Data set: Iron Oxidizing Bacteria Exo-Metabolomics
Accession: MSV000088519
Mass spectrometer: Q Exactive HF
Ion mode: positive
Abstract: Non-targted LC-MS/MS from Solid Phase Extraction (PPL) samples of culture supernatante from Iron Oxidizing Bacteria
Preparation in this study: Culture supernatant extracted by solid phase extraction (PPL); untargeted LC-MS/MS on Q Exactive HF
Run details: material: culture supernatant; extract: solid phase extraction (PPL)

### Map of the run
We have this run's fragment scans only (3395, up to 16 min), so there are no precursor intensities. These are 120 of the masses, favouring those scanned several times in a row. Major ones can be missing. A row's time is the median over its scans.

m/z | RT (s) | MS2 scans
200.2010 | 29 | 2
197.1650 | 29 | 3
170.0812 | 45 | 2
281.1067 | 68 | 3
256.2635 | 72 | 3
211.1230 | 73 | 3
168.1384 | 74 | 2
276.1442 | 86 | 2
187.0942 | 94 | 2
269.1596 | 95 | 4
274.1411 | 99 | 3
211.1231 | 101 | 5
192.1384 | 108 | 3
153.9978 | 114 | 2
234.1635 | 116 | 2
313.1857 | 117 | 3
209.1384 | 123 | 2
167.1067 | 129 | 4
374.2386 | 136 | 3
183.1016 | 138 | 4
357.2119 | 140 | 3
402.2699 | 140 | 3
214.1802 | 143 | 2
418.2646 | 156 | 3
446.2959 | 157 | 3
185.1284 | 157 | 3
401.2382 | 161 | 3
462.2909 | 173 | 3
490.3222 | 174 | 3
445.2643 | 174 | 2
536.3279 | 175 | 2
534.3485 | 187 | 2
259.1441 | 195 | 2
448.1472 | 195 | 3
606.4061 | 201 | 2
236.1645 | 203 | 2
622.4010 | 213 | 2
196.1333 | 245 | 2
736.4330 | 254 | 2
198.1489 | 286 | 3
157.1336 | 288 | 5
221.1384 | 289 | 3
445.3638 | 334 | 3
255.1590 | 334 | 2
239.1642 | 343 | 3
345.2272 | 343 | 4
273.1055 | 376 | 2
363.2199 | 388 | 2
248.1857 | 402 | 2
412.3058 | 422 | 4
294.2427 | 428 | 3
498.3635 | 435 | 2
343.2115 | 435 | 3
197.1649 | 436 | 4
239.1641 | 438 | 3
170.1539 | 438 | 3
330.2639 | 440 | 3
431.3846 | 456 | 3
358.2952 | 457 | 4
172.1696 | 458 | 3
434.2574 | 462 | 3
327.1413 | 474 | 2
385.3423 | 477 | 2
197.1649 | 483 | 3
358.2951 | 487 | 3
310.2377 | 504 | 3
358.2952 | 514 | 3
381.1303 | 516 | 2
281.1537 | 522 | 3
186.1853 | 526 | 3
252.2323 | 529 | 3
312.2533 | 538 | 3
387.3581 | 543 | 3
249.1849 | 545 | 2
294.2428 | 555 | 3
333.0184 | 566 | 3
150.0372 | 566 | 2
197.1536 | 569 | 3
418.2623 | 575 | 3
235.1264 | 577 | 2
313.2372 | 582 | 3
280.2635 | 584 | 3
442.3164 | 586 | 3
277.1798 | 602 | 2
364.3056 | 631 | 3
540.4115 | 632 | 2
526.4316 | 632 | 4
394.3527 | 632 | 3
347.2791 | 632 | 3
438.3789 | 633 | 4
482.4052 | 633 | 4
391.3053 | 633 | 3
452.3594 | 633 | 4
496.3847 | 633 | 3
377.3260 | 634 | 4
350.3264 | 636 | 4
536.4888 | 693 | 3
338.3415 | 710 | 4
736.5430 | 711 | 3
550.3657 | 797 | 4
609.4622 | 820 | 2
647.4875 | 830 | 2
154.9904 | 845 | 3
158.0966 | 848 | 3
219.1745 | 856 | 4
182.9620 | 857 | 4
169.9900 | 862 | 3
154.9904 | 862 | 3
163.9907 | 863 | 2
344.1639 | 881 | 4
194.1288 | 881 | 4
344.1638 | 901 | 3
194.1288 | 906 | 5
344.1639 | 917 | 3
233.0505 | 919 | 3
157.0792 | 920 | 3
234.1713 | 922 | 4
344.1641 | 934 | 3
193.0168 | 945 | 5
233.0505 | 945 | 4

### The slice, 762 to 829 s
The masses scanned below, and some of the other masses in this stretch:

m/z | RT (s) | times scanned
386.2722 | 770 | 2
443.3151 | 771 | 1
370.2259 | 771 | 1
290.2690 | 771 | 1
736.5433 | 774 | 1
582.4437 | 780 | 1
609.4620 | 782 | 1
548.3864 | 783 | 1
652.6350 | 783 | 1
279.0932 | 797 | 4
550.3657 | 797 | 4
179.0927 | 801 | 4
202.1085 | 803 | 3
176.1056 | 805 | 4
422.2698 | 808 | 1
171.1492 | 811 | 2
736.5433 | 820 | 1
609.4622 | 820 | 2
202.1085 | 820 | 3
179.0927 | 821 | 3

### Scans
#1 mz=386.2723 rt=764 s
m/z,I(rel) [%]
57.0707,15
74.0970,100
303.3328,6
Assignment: By mass alone: 74.0970 C4H12N+. Ranked ion formulas (unconfirmed): C21H40NO3S+, score 0.33. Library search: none.

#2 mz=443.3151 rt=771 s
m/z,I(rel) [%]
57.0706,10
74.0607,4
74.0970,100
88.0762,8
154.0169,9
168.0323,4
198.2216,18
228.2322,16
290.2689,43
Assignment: By mass alone: 88.0762 C4H10NO+, 74.0970 C4H12N+. No confident formula. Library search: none.

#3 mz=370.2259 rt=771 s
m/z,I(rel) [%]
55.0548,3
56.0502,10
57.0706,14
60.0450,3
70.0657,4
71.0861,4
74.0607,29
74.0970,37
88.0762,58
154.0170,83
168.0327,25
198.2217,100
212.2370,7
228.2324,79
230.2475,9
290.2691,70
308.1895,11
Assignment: Ion formula probably C16H36NO6S+. (p = 0.80). Likely class: Organic sulfuric acids and derivatives.
Annotated peaks:
  m/z 308.1895 C14H30NO4S+ loss of C2H6O2
  m/z 290.2691 C16H36NO3+ loss of SO3
  m/z 230.2475 C14H32NO+
  m/z 228.2324 C14H30NO+
  m/z 212.2370 C14H30N+
  m/z 198.2217 C13H28N+
  m/z 168.0327 C4H10NO4S+
  m/z 154.0170 C3H8NO4S+
  m/z 88.0762 C4H10NO+
  m/z 74.0970 C4H12N+
  m/z 74.0607 C3H8NO+
  m/z 71.0861 C5H11+
  m/z 70.0657 C4H8N+
  m/z 57.0706 C4H9+
  m/z 56.0502 C3H6N+

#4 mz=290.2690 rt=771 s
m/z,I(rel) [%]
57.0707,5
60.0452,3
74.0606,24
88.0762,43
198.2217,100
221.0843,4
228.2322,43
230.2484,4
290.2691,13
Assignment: Ion formula probably C16H36NO3+. (p = 0.78).
Annotated peaks:
  m/z 290.2691 C16H36NO3+ precursor
  m/z 228.2322 C14H30NO+ loss of C2H6O2
  m/z 198.2217 C13H28N+ loss of C3H8O3
  m/z 88.0762 C4H10NO+
  m/z 74.0606 C3H8NO+
  m/z 57.0707 C4H9+

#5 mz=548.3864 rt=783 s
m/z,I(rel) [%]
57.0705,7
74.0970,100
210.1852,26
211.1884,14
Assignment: By mass alone: 74.0970 C4H12N+, 57.0705 C4H9+. No confident formula. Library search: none.

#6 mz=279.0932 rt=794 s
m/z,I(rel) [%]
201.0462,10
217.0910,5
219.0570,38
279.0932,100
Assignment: Ion formula probably C18H16OP+.

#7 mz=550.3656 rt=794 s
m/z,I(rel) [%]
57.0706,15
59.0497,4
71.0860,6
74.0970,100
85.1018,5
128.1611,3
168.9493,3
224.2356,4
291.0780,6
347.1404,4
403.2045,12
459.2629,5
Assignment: By mass alone: 85.1018 C6H13+, 74.0970 C4H12N+, 71.0860 C5H11+. No confident formula. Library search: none.

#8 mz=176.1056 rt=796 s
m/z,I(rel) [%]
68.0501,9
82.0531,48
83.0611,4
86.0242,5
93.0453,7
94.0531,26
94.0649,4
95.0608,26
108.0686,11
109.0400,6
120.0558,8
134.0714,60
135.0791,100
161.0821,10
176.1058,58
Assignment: By mass alone: 134.0714 C7H8N3+, 120.0558 C6H6N3+, 68.0501 C4H6N+. No confident formula. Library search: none.

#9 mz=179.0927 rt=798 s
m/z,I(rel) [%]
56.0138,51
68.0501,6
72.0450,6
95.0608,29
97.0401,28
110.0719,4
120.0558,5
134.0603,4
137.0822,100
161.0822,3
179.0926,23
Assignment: C8H11N4O+; most likely C8H10N4O as [M+H]+. No structure assigned. (p = 0.89). Likely class: Azoles.
Annotated peaks:
  m/z 179.0926 C8H11N4O+ precursor
  m/z 137.0822 C6H9N4+ loss of C2H2O
  m/z 120.0558 C6H6N3+ loss of C2H5NO
  m/z 110.0719 C5H8N3+ loss of C3H3NO
  m/z 97.0401 C4H5N2O+ loss of C4H6N2
  m/z 95.0608 C5H7N2+ loss of C3H4N2O
  m/z 72.0450 C3H6NO+
  m/z 68.0501 C4H6N+
  m/z 56.0138 C2H2NO+
Ranked candidates for C8H10N4O [M+H]+:
  5-methyl-3-[(4-methylpyrazol-1-yl)methyl]-1,2,4-oxadiazole, Cc1cnn(Cc2noc(C)n2)c1: 11%
  5-methyl-3-[(5-methylpyrazol-1-yl)methyl]-1,2,4-oxadiazole, Cc1nc(Cn2nccc2C)no1: 5%
  5-methyl-3-[(3-methylpyrazol-1-yl)methyl]-1,2,4-oxadiazole, Cc1ccn(Cc2noc(C)n2)n1: 4%
  something else: 80%

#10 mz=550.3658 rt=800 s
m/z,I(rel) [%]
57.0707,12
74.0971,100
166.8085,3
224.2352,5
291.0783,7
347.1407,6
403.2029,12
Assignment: By mass alone: 74.0971 C4H12N+. Ranked ion formulas (unconfirmed): C31H53NO5P+, score 0.18. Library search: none.

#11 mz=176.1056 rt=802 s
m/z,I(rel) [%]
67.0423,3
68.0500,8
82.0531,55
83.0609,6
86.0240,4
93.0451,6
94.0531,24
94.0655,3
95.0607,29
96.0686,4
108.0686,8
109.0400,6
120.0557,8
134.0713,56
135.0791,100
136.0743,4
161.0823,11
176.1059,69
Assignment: By mass alone: 161.0823 C8H9N4+, 134.0713 C7H8N3+, 120.0557 C6H6N3+, 68.0500 C4H6N+. No confident formula. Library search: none.

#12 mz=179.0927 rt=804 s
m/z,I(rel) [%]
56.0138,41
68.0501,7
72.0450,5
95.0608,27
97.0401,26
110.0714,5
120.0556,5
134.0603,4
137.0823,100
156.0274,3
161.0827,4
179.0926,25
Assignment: C8H11N4O+; most likely C8H10N4O as [M+H]+. No structure assigned. (p = 0.89). Likely class: Azoles.
Annotated peaks:
  m/z 179.0926 C8H11N4O+ precursor
  m/z 137.0823 C6H9N4+ loss of C2H2O
  m/z 120.0556 C6H6N3+ loss of C2H5NO
  m/z 110.0714 C5H8N3+ loss of C3H3NO
  m/z 97.0401 C4H5N2O+ loss of C4H6N2
  m/z 95.0608 C5H7N2+ loss of C3H4N2O
  m/z 72.0450 C3H6NO+
  m/z 68.0501 C4H6N+
  m/z 56.0138 C2H2NO+
Ranked candidates for C8H10N4O [M+H]+:
  5-methyl-3-[(4-methylpyrazol-1-yl)methyl]-1,2,4-oxadiazole, Cc1cnn(Cc2noc(C)n2)c1: 11%
  5-methyl-3-[(5-methylpyrazol-1-yl)methyl]-1,2,4-oxadiazole, Cc1nc(Cn2nccc2C)no1: 5%
  5-methyl-3-[(3-methylpyrazol-1-yl)methyl]-1,2,4-oxadiazole, Cc1ccn(Cc2noc(C)n2)n1: 4%
  something else: 80%

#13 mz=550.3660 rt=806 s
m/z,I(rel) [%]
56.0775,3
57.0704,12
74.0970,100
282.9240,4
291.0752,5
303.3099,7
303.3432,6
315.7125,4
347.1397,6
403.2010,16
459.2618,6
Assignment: By mass alone: 74.0970 C4H12N+, 57.0704 C4H9+. No confident formula. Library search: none.

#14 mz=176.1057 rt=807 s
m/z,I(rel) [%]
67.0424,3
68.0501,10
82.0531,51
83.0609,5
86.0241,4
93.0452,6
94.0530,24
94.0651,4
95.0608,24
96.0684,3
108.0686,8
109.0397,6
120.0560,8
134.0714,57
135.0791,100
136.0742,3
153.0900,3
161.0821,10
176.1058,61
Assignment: By mass alone: 134.0714 C7H8N3+, 120.0560 C6H6N3+, 68.0501 C4H6N+. No confident formula. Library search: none.

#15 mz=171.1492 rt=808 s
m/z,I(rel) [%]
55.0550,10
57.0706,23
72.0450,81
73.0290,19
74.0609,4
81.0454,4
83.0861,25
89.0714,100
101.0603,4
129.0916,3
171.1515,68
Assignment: Ranked ion formulas (unconfirmed): C9H19N2O+, score 0.68. Top candidate: [M+H]+ of C9H18N2O. If C9H19N2O+: fragments: 89.0714 C3H9N2O+, 83.0861 C6H11+, 74.0609 C3H8NO+, 72.0450 C3H6NO+, 57.0706 C4H9+, 55.0550 C4H7+. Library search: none.

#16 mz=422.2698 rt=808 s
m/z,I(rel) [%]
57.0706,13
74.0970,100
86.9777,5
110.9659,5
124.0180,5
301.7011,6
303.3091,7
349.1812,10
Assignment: By mass alone: 74.0970 C4H12N+. Ranked ion formulas (unconfirmed): C27H36NO3+, score 0.33. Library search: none.

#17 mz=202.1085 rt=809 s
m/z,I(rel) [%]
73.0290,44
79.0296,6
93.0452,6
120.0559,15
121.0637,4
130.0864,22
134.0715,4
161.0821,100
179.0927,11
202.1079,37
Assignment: Ion formula probably C10H12N5+. Another ion of the same compound would help confirm this. (p = 0.87).
Annotated peaks:
  m/z 202.1079 C10H12N5+ precursor
  m/z 161.0821 C8H9N4+ loss of C2H3N
  m/z 134.0715 C7H8N3+ loss of C3H4N2
  m/z 120.0559 C6H6N3+ loss of C4H6N2
  m/z 93.0452 C5H5N2+
  m/z 79.0296 C4H3N2+

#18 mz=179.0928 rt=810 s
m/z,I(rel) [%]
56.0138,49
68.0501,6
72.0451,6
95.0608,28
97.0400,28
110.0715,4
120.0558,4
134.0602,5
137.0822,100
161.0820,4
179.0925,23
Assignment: C8H11N4O+; most likely C8H10N4O as [M+H]+. No structure assigned. (p = 0.89).
Annotated peaks:
  m/z 179.0925 C8H11N4O+ precursor
  m/z 161.0820 C8H9N4+ loss of H2O
  m/z 137.0822 C6H9N4+ loss of C2H2O
  m/z 120.0558 C6H6N3+ loss of C2H5NO
  m/z 110.0715 C5H8N3+ loss of C3H3NO
  m/z 97.0400 C4H5N2O+ loss of C4H6N2
  m/z 95.0608 C5H7N2+ loss of C3H4N2O
  m/z 72.0451 C3H6NO+
  m/z 68.0501 C4H6N+
  m/z 56.0138 C2H2NO+
Ranked candidates for C8H10N4O [M+H]+:
  5-methyl-3-[(4-methylpyrazol-1-yl)methyl]-1,2,4-oxadiazole, Cc1cnn(Cc2noc(C)n2)c1: 11%
  5-methyl-3-[(5-methylpyrazol-1-yl)methyl]-1,2,4-oxadiazole, Cc1nc(Cn2nccc2C)no1: 5%
  5-methyl-3-[(3-methylpyrazol-1-yl)methyl]-1,2,4-oxadiazole, Cc1ccn(Cc2noc(C)n2)n1: 4%
  something else: 80%

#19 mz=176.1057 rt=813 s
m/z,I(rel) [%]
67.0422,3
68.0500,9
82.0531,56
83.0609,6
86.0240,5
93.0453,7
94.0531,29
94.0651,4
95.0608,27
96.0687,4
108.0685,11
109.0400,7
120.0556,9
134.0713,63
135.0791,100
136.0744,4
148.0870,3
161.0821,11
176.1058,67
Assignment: By mass alone: 134.0713 C7H8N3+, 120.0556 C6H6N3+, 68.0500 C4H6N+. No confident formula. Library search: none.

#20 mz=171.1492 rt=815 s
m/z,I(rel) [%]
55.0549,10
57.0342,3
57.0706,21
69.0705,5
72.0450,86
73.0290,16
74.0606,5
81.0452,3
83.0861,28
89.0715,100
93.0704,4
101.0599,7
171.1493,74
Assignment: C9H19N2O+; most likely C9H18N2O as [M+H]+. No structure assigned. (p = 0.96).
Annotated peaks:
  m/z 171.1493 C9H19N2O+ precursor
  m/z 93.0704 C7H9+
  m/z 89.0715 C3H9N2O+ loss of C6H10
  m/z 83.0861 C6H11+ loss of C3H8N2O
  m/z 74.0606 C3H8NO+ loss of C6H11N
  m/z 72.0450 C3H6NO+ loss of C6H13N
  m/z 69.0705 C5H9+
  m/z 57.0706 C4H9+
  m/z 55.0549 C4H7+
Ranked candidates for C9H18N2O [M+H]+:
  3-Cyclohexyl-1,1-dimethylurea, CN(C)C(=O)NC1CCCCC1: 36%
  something else: 64%

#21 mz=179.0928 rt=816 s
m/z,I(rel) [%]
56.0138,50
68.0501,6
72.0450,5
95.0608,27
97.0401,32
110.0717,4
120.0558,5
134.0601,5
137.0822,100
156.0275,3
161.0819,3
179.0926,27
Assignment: C8H11N4O+; most likely C8H10N4O as [M+H]+. No structure assigned. (p = 0.89). Likely class: Azoles.
Annotated peaks:
  m/z 179.0926 C8H11N4O+ precursor
  m/z 137.0822 C6H9N4+ loss of C2H2O
  m/z 120.0558 C6H6N3+ loss of C2H5NO
  m/z 110.0717 C5H8N3+ loss of C3H3NO
  m/z 97.0401 C4H5N2O+ loss of C4H6N2
  m/z 95.0608 C5H7N2+ loss of C3H4N2O
  m/z 72.0450 C3H6NO+
  m/z 68.0501 C4H6N+
  m/z 56.0138 C2H2NO+
Ranked candidates for C8H10N4O [M+H]+:
  5-methyl-3-[(4-methylpyrazol-1-yl)methyl]-1,2,4-oxadiazole, Cc1cnn(Cc2noc(C)n2)c1: 11%
  5-methyl-3-[(5-methylpyrazol-1-yl)methyl]-1,2,4-oxadiazole, Cc1nc(Cn2nccc2C)no1: 5%
  5-methyl-3-[(3-methylpyrazol-1-yl)methyl]-1,2,4-oxadiazole, Cc1ccn(Cc2noc(C)n2)n1: 4%
  something else: 80%

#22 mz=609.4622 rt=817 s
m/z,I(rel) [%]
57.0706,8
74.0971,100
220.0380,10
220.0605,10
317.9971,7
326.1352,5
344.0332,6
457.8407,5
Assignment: Ion formula probably C38H61N2O4+. (p = 0.65).
Annotated peaks:
  m/z 220.0605 C11H10NO4+
  m/z 74.0971 C4H12N+
  m/z 57.0706 C4H9+

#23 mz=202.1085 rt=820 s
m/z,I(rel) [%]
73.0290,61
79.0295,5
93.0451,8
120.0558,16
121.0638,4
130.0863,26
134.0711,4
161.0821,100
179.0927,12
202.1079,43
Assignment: Ion formula probably C10H12N5+. The call may need more than this one scan. (p = 0.84).
Annotated peaks:
  m/z 202.1079 C10H12N5+ precursor
  m/z 161.0821 C8H9N4+ loss of C2H3N
  m/z 120.0558 C6H6N3+ loss of C4H6N2
  m/z 93.0451 C5H5N2+
  m/z 79.0295 C4H3N2+

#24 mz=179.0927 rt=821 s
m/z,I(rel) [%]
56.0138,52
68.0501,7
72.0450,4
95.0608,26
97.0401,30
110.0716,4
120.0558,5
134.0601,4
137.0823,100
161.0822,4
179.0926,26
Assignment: C8H11N4O+; most likely C8H10N4O as [M+H]+. No structure assigned. (p = 0.89). Likely class: Azoles.
Annotated peaks:
  m/z 179.0926 C8H11N4O+ precursor
  m/z 137.0823 C6H9N4+ loss of C2H2O
  m/z 120.0558 C6H6N3+ loss of C2H5NO
  m/z 110.0716 C5H8N3+ loss of C3H3NO
  m/z 97.0401 C4H5N2O+ loss of C4H6N2
  m/z 95.0608 C5H7N2+ loss of C3H4N2O
  m/z 72.0450 C3H6NO+
  m/z 68.0501 C4H6N+
  m/z 56.0138 C2H2NO+
Ranked candidates for C8H10N4O [M+H]+:
  5-methyl-3-[(4-methylpyrazol-1-yl)methyl]-1,2,4-oxadiazole, Cc1cnn(Cc2noc(C)n2)c1: 11%
  5-methyl-3-[(5-methylpyrazol-1-yl)methyl]-1,2,4-oxadiazole, Cc1nc(Cn2nccc2C)no1: 5%
  5-methyl-3-[(3-methylpyrazol-1-yl)methyl]-1,2,4-oxadiazole, Cc1ccn(Cc2noc(C)n2)n1: 4%
  something else: 80%

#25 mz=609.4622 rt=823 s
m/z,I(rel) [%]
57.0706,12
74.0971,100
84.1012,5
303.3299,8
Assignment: Ion formula probably C38H61N2O4+. (p = 0.84).
Annotated peaks:
  m/z 74.0971 C4H12N+
  m/z 57.0706 C4H9+

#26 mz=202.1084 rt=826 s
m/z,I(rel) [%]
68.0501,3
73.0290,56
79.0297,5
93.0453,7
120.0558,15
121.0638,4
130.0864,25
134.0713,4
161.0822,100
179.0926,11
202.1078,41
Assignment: Ion formula probably C10H12N5+. The call may need more than this one scan. (p = 0.84).
Annotated peaks:
  m/z 202.1078 C10H12N5+ precursor
  m/z 161.0822 C8H9N4+ loss of C2H3N
  m/z 120.0558 C6H6N3+ loss of C4H6N2
  m/z 93.0453 C5H5N2+
  m/z 79.0297 C4H3N2+

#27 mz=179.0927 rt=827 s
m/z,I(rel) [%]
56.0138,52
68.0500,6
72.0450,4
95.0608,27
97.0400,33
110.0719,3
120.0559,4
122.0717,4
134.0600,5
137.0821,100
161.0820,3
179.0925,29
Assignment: C8H11N4O+; most likely C8H10N4O as [M+H]+. No structure assigned. (p = 0.89). Likely class: Azoles.
Annotated peaks:
  m/z 179.0925 C8H11N4O+ precursor
  m/z 137.0821 C6H9N4+ loss of C2H2O
  m/z 120.0559 C6H6N3+ loss of C2H5NO
  m/z 97.0400 C4H5N2O+ loss of C4H6N2
  m/z 95.0608 C5H7N2+ loss of C3H4N2O
  m/z 68.0500 C4H6N+
  m/z 56.0138 C2H2NO+
Ranked candidates for C8H10N4O [M+H]+:
  5-methyl-3-[(4-methylpyrazol-1-yl)methyl]-1,2,4-oxadiazole, Cc1cnn(Cc2noc(C)n2)c1: 11%
  5-methyl-3-[(5-methylpyrazol-1-yl)methyl]-1,2,4-oxadiazole, Cc1nc(Cn2nccc2C)no1: 5%
  5-methyl-3-[(3-methylpyrazol-1-yl)methyl]-1,2,4-oxadiazole, Cc1ccn(Cc2noc(C)n2)n1: 4%
  something else: 80%

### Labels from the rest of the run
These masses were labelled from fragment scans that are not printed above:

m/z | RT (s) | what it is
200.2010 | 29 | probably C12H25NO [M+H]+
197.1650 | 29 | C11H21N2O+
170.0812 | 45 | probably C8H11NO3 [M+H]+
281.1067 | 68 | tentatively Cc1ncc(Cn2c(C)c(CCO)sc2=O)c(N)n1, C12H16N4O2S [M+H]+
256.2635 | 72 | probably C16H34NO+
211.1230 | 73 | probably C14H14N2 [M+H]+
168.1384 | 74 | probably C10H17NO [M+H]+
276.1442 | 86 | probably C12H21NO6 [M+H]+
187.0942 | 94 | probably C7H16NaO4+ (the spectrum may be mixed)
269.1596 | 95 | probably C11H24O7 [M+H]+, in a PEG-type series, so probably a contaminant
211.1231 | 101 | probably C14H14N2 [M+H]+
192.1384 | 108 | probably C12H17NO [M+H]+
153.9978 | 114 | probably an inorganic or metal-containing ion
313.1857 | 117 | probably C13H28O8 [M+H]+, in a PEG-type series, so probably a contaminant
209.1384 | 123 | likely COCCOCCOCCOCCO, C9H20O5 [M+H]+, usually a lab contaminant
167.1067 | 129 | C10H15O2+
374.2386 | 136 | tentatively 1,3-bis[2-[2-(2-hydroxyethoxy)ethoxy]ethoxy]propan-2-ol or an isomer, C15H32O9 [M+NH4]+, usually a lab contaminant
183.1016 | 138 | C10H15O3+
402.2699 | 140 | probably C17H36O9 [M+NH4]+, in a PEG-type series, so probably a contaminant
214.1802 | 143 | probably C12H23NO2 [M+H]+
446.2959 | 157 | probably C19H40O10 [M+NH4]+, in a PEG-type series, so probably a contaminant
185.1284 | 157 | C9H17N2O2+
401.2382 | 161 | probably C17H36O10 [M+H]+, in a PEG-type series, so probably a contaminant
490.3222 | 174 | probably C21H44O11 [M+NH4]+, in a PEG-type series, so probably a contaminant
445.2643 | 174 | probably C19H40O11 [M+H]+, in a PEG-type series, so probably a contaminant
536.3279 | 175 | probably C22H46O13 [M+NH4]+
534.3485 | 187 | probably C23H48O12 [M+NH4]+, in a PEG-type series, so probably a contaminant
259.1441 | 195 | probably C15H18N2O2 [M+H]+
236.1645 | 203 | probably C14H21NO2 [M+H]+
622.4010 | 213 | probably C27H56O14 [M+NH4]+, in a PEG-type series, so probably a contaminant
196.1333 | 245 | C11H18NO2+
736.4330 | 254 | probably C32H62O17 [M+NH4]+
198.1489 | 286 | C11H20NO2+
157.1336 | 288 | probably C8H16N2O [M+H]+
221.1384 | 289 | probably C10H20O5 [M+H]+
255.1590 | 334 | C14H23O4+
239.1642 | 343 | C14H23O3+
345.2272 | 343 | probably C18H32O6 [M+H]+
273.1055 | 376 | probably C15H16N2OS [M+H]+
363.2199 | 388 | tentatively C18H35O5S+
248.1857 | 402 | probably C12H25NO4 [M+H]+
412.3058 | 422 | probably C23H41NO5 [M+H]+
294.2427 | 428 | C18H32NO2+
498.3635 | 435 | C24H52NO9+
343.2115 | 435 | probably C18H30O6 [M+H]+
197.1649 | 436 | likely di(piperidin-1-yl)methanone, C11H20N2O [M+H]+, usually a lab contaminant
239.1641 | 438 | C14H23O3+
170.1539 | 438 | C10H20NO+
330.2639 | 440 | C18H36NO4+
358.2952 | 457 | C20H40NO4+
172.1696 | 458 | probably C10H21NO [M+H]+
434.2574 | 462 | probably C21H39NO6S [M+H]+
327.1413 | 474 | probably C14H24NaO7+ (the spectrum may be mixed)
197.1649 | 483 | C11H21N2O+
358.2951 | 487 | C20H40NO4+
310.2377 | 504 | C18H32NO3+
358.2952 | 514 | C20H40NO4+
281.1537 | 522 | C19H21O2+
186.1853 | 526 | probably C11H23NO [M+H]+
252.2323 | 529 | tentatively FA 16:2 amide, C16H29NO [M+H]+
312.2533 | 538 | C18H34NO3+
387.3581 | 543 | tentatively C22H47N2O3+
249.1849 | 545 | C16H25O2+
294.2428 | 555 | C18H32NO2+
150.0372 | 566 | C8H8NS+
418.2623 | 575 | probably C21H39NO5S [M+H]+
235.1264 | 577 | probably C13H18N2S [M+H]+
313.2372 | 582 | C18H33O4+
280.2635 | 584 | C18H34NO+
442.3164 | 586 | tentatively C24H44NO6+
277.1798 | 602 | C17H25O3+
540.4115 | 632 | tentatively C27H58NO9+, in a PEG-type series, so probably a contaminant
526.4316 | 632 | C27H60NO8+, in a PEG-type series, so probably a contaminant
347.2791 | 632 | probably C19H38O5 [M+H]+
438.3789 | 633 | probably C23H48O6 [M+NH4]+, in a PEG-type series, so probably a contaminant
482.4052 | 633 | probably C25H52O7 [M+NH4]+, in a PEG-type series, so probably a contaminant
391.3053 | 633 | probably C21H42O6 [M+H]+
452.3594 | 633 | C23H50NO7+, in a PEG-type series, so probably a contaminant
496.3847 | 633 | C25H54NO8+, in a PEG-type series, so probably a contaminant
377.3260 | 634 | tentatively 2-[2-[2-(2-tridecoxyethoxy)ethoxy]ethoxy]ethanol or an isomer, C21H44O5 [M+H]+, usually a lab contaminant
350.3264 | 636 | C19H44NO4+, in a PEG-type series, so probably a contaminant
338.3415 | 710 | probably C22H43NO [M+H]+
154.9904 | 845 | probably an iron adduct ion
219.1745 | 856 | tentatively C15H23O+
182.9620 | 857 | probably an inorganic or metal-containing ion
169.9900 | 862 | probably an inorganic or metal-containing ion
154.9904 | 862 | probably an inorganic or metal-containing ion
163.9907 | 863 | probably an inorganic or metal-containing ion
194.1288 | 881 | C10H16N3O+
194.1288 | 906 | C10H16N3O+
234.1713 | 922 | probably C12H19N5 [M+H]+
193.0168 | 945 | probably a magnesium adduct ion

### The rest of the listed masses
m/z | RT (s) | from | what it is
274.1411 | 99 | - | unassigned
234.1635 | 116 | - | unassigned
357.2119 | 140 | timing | probably [M+H]+ of the molecule that gives 374.2386 (C15H32O9), usually a lab contaminant
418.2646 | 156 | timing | probably [M+NH4]+ of the molecule that gives 401.2382 (C17H36O10), in a PEG-type series, so probably a contaminant
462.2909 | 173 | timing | probably [M+NH4]+ of the molecule that gives 445.2643 (C19H40O11), in a PEG-type series, so probably a contaminant
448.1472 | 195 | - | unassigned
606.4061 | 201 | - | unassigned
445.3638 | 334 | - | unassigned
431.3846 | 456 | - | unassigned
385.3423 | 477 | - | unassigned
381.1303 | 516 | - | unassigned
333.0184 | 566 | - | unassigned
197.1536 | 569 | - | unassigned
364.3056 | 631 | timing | probably [M+NH4]+ of the molecule that gives 347.2791 (C19H38O5)
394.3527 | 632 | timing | probably [M+NH4]+ of the molecule that gives 377.3260 (C21H44O5), usually a lab contaminant
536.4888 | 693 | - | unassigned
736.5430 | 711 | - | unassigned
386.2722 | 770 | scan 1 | unassigned
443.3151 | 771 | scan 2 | unassigned
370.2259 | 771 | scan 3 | tentatively C16H36NO6S+
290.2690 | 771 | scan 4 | tentatively C16H36NO3+
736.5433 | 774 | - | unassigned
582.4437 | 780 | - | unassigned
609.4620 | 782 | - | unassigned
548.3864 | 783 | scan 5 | unassigned
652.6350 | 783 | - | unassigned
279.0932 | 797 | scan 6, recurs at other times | tentatively C18H16OP+ (perhaps background, or a peak's tail)
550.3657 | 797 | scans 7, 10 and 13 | unassigned
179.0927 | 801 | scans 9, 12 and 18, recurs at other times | probably C8H10N4O [M+H]+ (perhaps background, or a peak's tail)
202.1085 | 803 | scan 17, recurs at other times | tentatively C10H12N5+ (perhaps background, or a peak's tail)
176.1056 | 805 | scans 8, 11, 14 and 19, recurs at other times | unassigned (perhaps background, or a peak's tail)
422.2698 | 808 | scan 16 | unassigned
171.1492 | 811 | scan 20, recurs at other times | probably C9H18N2O [M+H]+ (perhaps background, or a peak's tail)
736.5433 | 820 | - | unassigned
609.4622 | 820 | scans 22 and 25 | tentatively C38H61N2O4+
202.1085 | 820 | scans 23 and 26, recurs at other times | tentatively C10H12N5+ (perhaps background, or a peak's tail)
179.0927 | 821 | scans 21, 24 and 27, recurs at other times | probably C8H10N4O [M+H]+ (perhaps background, or a peak's tail)
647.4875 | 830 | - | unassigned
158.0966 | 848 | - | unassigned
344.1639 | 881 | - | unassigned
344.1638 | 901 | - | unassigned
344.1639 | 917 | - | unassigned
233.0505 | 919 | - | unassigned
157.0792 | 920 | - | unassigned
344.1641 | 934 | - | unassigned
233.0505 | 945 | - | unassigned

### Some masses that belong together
- At 136 s, 2 masses probably come from one molecule, tentatively 1,3-bis[2-[2-(2-hydroxyethoxy)ethoxy]ethoxy]propan-2-ol or an isomer (C15H32O9), usually a lab contaminant: 374.2386 [M+NH4]+ and 357.2119 [M+H]+.
- At 161 s, 2 masses probably come from one molecule, C17H36O10, in a PEG-type series, so probably a contaminant: 401.2382 [M+H]+ and 418.2646 [M+NH4]+.
- At 174 s, 2 masses probably come from one molecule, C19H40O11, in a PEG-type series, so probably a contaminant: 445.2643 [M+H]+ and 462.2909 [M+NH4]+.
- At 632 s, 2 masses probably come from one molecule, C19H38O5: 347.2791 [M+H]+ and 364.3056 [M+NH4]+.
- At 634 s, 2 masses probably come from one molecule, tentatively 2-[2-[2-(2-tridecoxyethoxy)ethoxy]ethoxy]ethanol or an isomer (C21H44O5), usually a lab contaminant: 377.3260 [M+H]+ and 394.3527 [M+NH4]+.